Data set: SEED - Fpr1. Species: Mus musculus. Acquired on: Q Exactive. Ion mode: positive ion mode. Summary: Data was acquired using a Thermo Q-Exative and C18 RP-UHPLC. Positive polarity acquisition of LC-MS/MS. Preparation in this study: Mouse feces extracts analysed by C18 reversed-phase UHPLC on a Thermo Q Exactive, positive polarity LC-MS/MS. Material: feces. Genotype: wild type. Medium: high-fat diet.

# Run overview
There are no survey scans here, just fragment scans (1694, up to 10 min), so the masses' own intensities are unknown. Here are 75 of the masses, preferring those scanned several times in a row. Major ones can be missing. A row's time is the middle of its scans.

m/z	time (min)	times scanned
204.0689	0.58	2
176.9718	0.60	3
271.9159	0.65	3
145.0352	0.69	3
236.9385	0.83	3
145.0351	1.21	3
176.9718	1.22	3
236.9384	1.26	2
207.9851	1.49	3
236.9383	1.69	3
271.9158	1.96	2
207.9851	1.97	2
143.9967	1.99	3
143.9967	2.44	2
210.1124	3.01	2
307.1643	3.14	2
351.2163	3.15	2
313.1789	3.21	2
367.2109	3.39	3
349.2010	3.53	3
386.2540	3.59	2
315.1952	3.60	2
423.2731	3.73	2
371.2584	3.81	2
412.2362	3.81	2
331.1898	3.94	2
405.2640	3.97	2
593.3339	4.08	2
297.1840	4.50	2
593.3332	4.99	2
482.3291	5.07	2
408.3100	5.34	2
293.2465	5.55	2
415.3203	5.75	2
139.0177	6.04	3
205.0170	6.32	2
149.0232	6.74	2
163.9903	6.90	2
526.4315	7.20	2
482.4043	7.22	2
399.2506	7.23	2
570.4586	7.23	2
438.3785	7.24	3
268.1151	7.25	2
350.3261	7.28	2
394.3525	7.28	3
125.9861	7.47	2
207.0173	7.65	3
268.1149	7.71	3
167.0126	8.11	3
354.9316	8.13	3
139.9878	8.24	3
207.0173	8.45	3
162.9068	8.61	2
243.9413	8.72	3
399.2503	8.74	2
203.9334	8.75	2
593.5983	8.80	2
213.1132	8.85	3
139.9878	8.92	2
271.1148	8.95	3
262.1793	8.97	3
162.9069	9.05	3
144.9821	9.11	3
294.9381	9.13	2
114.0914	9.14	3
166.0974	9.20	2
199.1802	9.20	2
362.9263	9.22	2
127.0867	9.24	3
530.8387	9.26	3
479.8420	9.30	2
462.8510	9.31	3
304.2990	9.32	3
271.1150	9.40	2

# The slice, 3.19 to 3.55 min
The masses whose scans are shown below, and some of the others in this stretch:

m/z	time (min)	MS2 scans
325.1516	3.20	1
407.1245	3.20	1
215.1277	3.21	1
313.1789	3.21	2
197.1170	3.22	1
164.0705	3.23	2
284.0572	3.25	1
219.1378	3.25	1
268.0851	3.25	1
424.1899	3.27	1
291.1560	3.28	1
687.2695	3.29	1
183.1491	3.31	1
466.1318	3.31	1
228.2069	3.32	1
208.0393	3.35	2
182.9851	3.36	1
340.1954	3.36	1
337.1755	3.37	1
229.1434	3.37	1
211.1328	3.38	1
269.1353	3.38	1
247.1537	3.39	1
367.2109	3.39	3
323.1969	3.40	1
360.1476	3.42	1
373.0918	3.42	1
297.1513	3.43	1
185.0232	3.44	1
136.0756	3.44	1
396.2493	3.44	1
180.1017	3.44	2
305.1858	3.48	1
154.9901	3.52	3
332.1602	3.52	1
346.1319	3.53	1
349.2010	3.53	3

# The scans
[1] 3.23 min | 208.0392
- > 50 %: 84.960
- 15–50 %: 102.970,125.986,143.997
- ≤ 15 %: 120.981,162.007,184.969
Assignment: Likely calcium adduct ion: CaC7H10N3O2+. Estimated probability 0.80.

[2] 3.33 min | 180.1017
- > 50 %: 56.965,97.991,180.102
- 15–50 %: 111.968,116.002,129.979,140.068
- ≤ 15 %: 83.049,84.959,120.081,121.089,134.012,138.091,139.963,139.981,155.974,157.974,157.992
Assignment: The ion is C10H14NO2+. A better scan would help confirm this. Much of the strong signal is not assigned to this ion.

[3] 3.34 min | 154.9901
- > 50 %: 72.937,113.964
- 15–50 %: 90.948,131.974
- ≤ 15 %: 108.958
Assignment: Likely inorganic or metal-containing ion. Estimated probability 0.80.

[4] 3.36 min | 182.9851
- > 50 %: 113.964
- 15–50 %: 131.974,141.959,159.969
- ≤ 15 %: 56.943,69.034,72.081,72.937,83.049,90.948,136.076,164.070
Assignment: Likely inorganic or metal-containing ion. Estimated probability 0.80.

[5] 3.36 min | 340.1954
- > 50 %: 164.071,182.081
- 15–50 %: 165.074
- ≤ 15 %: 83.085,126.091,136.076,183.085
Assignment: Low-mass fragments fit 136.076 C8H10NO+, 126.091 C7H12NO+. Formula candidates: C14H30NO8+, score 0.11.

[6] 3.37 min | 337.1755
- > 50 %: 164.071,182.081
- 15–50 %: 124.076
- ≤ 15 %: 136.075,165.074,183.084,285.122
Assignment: Ion C17H25N2O5+, likely [M+H]+ of C17H24N2O5; structure open. A better scan would help confirm this. Estimated probability 0.74.
Peak assignments: m/z 124.076 C7H10NO+; m/z 136.075 C8H10NO+; m/z 164.071 C9H10NO2+; m/z 182.081 C9H12NO3+

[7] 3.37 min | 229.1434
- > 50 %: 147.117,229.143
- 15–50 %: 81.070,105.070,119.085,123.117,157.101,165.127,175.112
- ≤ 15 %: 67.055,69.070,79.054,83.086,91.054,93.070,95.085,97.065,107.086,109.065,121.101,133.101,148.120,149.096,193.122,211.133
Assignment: Lipid FA 12:2;O2 (C12H20O4, [M+H]+), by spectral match.
Peak assignments: m/z 67.055 C5H7+; m/z 69.070 C5H9+; m/z 79.054 C6H7+; m/z 81.070 C6H9+; m/z 83.086 C6H11+; m/z 91.054 C7H7+; m/z 93.070 C7H9+; m/z 95.085 C7H11+; m/z 97.065 C6H9O+; m/z 105.070 C8H9+; m/z 107.086 C8H11+; m/z 109.065 C7H9O+; m/z 119.085 C9H11+; m/z 121.101 C9H13+; m/z 123.117 C9H15+; m/z 133.101 C10H13+; m/z 147.117 C11H15+; m/z 157.101 C12H13+; m/z 165.127 C11H17O+ (loss of CH2O2 + H2O); m/z 175.112 C12H15O+ (loss of 3 H2O); m/z 193.122 C12H17O2+ (loss of 2 H2O); m/z 229.143 C12H21O4+ precursor

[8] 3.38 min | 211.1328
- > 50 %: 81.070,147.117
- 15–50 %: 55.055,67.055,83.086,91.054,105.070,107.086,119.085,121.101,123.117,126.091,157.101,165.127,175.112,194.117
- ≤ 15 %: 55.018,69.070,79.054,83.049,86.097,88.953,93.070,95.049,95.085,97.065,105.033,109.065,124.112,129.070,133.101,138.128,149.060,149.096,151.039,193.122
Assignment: Comes out with scan 7, and together they fit one molecule, C12H20O4, as [M+H]+ there and [M+H-H2O]+ here. That would make the ion C12H19O3+.
Peak assignments: m/z 55.018 C3H3O+; m/z 55.055 C4H7+; m/z 67.055 C5H7+; m/z 69.070 C5H9+; m/z 79.054 C6H7+; m/z 81.070 C6H9+; m/z 83.086 C6H11+; m/z 91.054 C7H7+; m/z 93.070 C7H9+; m/z 95.049 C6H7O+; m/z 95.085 C7H11+; m/z 97.065 C6H9O+; m/z 105.033 C7H5O+; m/z 105.070 C8H9+; m/z 107.086 C8H11+; m/z 109.065 C7H9O+; m/z 119.085 C9H11+ (loss of C3H8O3); m/z 121.101 C9H13+ (loss of C3H6O3); m/z 123.117 C9H15+ (loss of C3H4O3); m/z 129.070 C10H9+; m/z 133.101 C10H13+ (loss of C2H6O3); m/z 147.117 C11H15+ (loss of CH2O2 + H2O); m/z 149.060 C9H9O2+; m/z 157.101 C12H13+ (loss of 3 H2O); m/z 165.127 C11H17O+ (loss of CH2O2); m/z 175.112 C12H15O+ (loss of 2 H2O); m/z 193.122 C12H17O2+ (loss of H2O)

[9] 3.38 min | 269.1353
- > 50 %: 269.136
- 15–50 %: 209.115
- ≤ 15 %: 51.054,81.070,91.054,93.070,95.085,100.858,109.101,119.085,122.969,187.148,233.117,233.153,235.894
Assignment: Ion C12H22NaO5+, likely [M+Na]+ of C12H22O5; structure open. This ion alone may not settle the call. Estimated probability 0.93.
Peak assignments: m/z 81.070 C6H9+; m/z 91.054 C7H7+; m/z 93.070 C7H9+; m/z 95.085 C7H11+; m/z 109.101 C8H13+; m/z 119.085 C9H11+; m/z 209.115 C10H18NaO3+ (loss of C2H4O2); m/z 269.136 C12H22NaO5+ precursor

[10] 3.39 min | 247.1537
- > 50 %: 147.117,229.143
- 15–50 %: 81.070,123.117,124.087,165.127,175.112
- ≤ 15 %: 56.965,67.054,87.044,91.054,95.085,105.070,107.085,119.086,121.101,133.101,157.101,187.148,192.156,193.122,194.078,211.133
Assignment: Comes out with scan 9, and the two masses fit one molecule, C12H22O5, as [M+Na]+ there and [M+H]+ here. So this ion is probably C12H23O5+.
Peak assignments: m/z 67.054 C5H7+; m/z 81.070 C6H9+; m/z 91.054 C7H7+; m/z 95.085 C7H11+; m/z 105.070 C8H9+; m/z 107.085 C8H11+; m/z 119.086 C9H11+; m/z 121.101 C9H13+; m/z 123.117 C9H15+; m/z 147.117 C11H15+; m/z 157.101 C12H13+; m/z 165.127 C11H17O+; m/z 175.112 C12H15O+; m/z 193.122 C12H17O2+ (loss of 3 H2O); m/z 229.143 C12H21O4+ (loss of H2O)

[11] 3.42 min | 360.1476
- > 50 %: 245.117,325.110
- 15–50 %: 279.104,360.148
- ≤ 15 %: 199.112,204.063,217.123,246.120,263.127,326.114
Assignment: Ion C16H26NO6S+, likely [M+NH4]+ of C16H22O6S; structure open. Estimated probability 0.90.
Peak assignments: m/z 199.112 C14H15O+; m/z 217.123 C14H17O2+; m/z 245.117 C15H17O3+; m/z 279.104 C15H19O3S+; m/z 325.110 C16H21O5S+ (loss of H2O + NH3); m/z 360.148 C16H26NO6S+ precursor
Ranked candidates for C16H22O6S [M+NH4]+: C=C1CC(O)C2C(CS(=O)OC)C(=O)OC2C2C(C)C(=O)CC12 (15%); CC1CC2OC(=O)C(CS(C)(=O)=O)C2C(O)C2(C)C(=O)C=CC12 (7%); C=C1CC(O)C2C(CS(C)(=O)=O)C(=O)OC2C2C(C)C(=O)CC12 (7%); not listed (71%)

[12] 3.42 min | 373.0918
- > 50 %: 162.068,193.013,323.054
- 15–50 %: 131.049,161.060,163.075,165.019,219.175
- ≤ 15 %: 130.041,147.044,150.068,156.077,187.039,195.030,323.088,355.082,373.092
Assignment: Ion C19H17O8+, likely [M+H]+ of C19H16O8; structure open. Estimated probability 0.98. Likely class: Coumarinolignans.
Peak assignments: m/z 130.041 C9H6O+•; m/z 131.049 C9H7O+; m/z 147.044 C9H7O2+; m/z 150.068 C9H10O2+•; m/z 161.060 C10H9O2+; m/z 162.068 C10H10O2+•; m/z 163.075 C10H11O2+; m/z 165.019 C8H5O4+; m/z 193.013 C9H5O5+; m/z 323.054 C18H11O6+; m/z 355.082 C19H15O7+ (loss of H2O); m/z 373.092 C19H17O8+ precursor

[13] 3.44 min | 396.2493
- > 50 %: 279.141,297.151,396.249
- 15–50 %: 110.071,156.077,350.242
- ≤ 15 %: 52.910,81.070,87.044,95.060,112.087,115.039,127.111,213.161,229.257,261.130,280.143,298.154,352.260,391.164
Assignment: Ion C20H34N3O5+, likely [M+H]+ of C20H33N3O5; structure open.

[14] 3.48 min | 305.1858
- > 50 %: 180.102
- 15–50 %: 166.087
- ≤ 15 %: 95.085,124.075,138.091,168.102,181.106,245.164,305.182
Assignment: The ion is C17H25N2O3+. Estimated probability 0.98.
Peak assignments: m/z 95.085 C7H11+; m/z 124.075 C7H10NO+; m/z 138.091 C8H12NO+; m/z 166.087 C9H12NO2+; m/z 180.102 C10H14NO2+

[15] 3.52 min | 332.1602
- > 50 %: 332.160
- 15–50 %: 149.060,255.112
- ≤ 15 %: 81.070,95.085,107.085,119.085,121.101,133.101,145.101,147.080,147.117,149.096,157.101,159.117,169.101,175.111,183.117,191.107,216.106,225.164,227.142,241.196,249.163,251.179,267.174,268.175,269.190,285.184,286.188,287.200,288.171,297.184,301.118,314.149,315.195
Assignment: Ion C17H22N3O4+, likely [M+H]+ of C17H21N3O4; structure open. Estimated probability 0.73.
Peak assignments: m/z 81.070 C6H9+; m/z 95.085 C7H11+; m/z 107.085 C8H11+; m/z 119.085 C9H11+; m/z 121.101 C9H13+; m/z 133.101 C10H13+; m/z 145.101 C11H13+; m/z 147.080 C10H11O+; m/z 147.117 C11H15+; m/z 149.060 C9H9O2+; m/z 149.096 C10H13O+; m/z 157.101 C12H13+; m/z 159.117 C12H15+; m/z 169.101 C13H13+; m/z 175.111 C12H15O+; m/z 183.117 C14H15+; m/z 191.107 C12H15O2+; m/z 227.142 C14H17N3+•; m/z 255.112 C15H15N2O2+ (loss of C2H7NO2); m/z 288.171 C16H22N3O2+ (loss of CO2); m/z 301.118 C16H17N2O4+ (loss of CH5N); m/z 314.149 C17H20N3O3+ (loss of H2O); m/z 332.160 C17H22N3O4+ precursor

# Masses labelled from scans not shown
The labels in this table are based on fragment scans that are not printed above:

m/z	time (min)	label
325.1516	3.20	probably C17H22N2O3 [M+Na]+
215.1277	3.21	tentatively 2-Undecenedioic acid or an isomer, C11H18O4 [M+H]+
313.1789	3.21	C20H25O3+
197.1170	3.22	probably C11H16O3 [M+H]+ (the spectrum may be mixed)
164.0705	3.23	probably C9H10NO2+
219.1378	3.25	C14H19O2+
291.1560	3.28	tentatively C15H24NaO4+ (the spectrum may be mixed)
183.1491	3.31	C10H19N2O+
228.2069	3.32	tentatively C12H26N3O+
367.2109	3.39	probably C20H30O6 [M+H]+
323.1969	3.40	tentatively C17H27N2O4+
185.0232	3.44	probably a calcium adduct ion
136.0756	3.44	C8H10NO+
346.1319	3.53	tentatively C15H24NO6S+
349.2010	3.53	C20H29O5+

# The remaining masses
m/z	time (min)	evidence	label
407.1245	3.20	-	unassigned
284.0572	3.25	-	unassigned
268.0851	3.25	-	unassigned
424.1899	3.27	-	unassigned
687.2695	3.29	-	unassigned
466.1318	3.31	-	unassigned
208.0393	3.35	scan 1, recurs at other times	probably a calcium adduct ion (perhaps background, or a peak's tail)
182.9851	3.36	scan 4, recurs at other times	probably an inorganic or metal-containing ion (perhaps background, or a peak's tail)
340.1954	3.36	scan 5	unassigned
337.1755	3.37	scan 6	probably C17H24N2O5 [M+H]+
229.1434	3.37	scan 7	putatively FA 12:2;O2, C12H20O4 [M+H]+
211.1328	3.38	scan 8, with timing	probably [M+H-H2O]+ of the molecule that gives 229.1434 (putatively FA 12:2;O2)
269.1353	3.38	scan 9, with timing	probably [M+Na]+ of the molecule that gives 247.1537 (C12H22O5)
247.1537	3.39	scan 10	probably C12H22O5 [M+H]+
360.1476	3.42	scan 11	probably C16H22O6S [M+NH4]+
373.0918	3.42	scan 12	probably C19H16O8 [M+H]+
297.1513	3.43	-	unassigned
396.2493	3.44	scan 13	probably C20H33N3O5 [M+H]+
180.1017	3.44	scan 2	probably C10H14NO2+ (the spectrum may be mixed)
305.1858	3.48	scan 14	C17H25N2O3+
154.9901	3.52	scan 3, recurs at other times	probably an inorganic or metal-containing ion (perhaps background, or a peak's tail)
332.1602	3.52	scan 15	probably C17H21N3O4 [M+H]+

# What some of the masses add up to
- At 3.37 min, 2 masses probably come from one molecule, putatively FA 12:2;O2 (C12H20O4): 229.1434 [M+H]+ and 211.1328 [M+H-H2O]+.
- At 3.39 min, 2 masses probably come from one molecule, C12H22O5: 247.1537 [M+H]+ and 269.1353 [M+Na]+.